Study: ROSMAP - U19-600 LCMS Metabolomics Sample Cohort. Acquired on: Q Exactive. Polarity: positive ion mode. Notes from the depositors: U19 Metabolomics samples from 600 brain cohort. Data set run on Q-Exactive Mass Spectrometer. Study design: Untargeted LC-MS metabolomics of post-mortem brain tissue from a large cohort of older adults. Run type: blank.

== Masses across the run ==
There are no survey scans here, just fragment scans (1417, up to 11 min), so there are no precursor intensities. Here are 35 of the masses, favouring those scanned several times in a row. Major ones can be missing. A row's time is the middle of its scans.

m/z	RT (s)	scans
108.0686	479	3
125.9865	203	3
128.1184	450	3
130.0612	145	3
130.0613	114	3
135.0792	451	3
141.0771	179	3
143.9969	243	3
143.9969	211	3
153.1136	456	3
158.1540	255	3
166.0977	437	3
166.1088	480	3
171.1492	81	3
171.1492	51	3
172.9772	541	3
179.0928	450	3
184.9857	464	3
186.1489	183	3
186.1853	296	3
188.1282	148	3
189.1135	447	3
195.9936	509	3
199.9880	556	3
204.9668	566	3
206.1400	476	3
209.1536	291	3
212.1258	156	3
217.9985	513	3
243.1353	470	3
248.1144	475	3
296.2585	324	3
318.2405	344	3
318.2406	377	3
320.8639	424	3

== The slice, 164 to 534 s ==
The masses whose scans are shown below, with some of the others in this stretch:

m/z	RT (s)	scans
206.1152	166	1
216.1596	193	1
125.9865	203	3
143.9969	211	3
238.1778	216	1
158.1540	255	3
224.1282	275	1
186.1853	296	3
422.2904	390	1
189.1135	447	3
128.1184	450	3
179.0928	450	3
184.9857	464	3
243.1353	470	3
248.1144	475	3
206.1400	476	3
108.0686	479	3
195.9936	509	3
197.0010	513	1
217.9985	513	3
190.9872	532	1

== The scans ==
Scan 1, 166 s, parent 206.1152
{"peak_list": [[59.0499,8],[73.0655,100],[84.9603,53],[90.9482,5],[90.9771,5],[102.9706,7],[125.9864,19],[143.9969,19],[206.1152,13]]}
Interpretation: Ion formula C10H17NNaO2+; adduct and structure open. Another ion of the same compound would help confirm this. Estimated probability 0.94.
Fragment ions:
- 206.1152: C10H17NNaO2+ (precursor)
- 73.0655: C4H9O+
- 59.0499: C3H7O+

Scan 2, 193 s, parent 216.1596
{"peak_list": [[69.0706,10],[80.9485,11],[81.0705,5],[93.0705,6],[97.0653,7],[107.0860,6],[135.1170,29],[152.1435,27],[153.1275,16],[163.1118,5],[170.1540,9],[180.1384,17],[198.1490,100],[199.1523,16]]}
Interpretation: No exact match. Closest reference: a known compound, CCCC(C)CC(CN)CC(=O)O ([M+H]+ 188.1645), shifted by +27.9949 (+CO). So [M+H]+ of C11H21NO3. The formula is firmer than the structure.
Fragment ions:
- 198.1490: C11H20NO2+ (H2O lost)
- 180.1384: C11H18NO+ (2 H2O lost)
- 170.1540: C10H20NO+ (CH2O2 lost)
- 163.1118: C11H15O+ (2 H2O + NH3 lost)
- 153.1275: C10H17O+ (CH5NO2 lost)
- 152.1435: C10H18N+ (CH2O2 + H2O lost)
- 135.1170: C10H15+
- 107.0860: C8H11+
- 97.0653: C6H9O+
- 93.0705: C7H9+
- 81.0705: C6H9+
- 69.0706: C5H9+

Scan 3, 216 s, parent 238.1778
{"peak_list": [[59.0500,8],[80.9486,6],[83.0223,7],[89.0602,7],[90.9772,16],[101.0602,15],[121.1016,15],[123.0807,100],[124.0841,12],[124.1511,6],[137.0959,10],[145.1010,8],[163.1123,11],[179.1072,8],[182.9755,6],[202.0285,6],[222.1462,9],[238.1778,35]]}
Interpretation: Ion formula C12H25NNaO2+; adduct and structure open. Another ion of the same compound would help confirm this. Estimated probability 0.98.
Fragment ions:
- 238.1778: C12H25NNaO2+ (precursor)
- 222.1462: C11H21NNaO2+ (CH4 lost)
- 137.0959: C9H13O+
- 123.0807: C8H11O+
- 121.1016: C9H13+
- 101.0602: C5H9O2+
- 59.0500: C3H7O+

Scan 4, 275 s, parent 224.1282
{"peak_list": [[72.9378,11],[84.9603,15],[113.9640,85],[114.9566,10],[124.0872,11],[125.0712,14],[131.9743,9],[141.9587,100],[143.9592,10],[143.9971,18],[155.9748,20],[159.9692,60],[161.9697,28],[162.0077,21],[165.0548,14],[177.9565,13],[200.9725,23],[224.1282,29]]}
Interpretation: Best ion formula, uncertain: C12H18NO3+. The call may need more than this one scan. Much of the strong signal is not assigned to this ion.

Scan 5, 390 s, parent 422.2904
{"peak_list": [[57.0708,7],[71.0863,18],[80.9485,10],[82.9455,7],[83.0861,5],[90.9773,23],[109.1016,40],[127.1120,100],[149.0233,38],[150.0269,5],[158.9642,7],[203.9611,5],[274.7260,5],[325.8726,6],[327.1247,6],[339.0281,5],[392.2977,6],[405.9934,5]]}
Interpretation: Best ion formula, uncertain: C24H40NO5+. A better scan would help confirm this. Estimated probability 0.85.
Fragment ions:
- 149.0233: C8H5O3+
- 127.1120: C8H15O+
- 109.1016: C8H13+
- 83.0861: C6H11+
- 71.0863: C5H11+
- 57.0708: C4H9+

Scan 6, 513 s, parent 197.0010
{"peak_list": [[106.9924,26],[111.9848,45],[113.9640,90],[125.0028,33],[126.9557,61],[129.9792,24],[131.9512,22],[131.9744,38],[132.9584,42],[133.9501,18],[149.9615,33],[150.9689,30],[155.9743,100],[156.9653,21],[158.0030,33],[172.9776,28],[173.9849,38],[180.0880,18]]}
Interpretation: Reads as inorganic or metal-containing ion. Estimated probability 0.80.

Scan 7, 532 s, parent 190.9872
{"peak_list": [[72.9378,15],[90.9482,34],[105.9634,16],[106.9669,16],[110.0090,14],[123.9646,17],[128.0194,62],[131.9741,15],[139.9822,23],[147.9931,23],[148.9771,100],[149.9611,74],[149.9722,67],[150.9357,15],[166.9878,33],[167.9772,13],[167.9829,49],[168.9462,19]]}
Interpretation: Reads as inorganic or metal-containing ion. Estimated probability 0.80.

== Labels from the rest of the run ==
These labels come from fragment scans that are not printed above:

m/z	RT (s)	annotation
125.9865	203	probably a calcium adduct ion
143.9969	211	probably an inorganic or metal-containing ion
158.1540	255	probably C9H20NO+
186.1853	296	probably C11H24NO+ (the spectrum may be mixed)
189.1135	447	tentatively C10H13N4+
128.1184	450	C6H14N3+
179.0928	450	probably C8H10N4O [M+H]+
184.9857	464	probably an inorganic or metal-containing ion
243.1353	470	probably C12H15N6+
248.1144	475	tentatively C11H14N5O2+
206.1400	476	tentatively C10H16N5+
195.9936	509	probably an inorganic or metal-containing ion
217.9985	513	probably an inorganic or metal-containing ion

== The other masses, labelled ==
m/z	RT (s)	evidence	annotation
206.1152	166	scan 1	probably C10H17NNaO2+
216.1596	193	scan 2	probably C11H21NO3 [M+H]+
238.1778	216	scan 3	probably C12H25NNaO2+
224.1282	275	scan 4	tentatively C12H18NO3+ (the spectrum may be mixed)
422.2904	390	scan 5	tentatively C24H40NO5+
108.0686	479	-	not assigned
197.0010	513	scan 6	probably an inorganic or metal-containing ion
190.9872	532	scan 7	probably an inorganic or metal-containing ion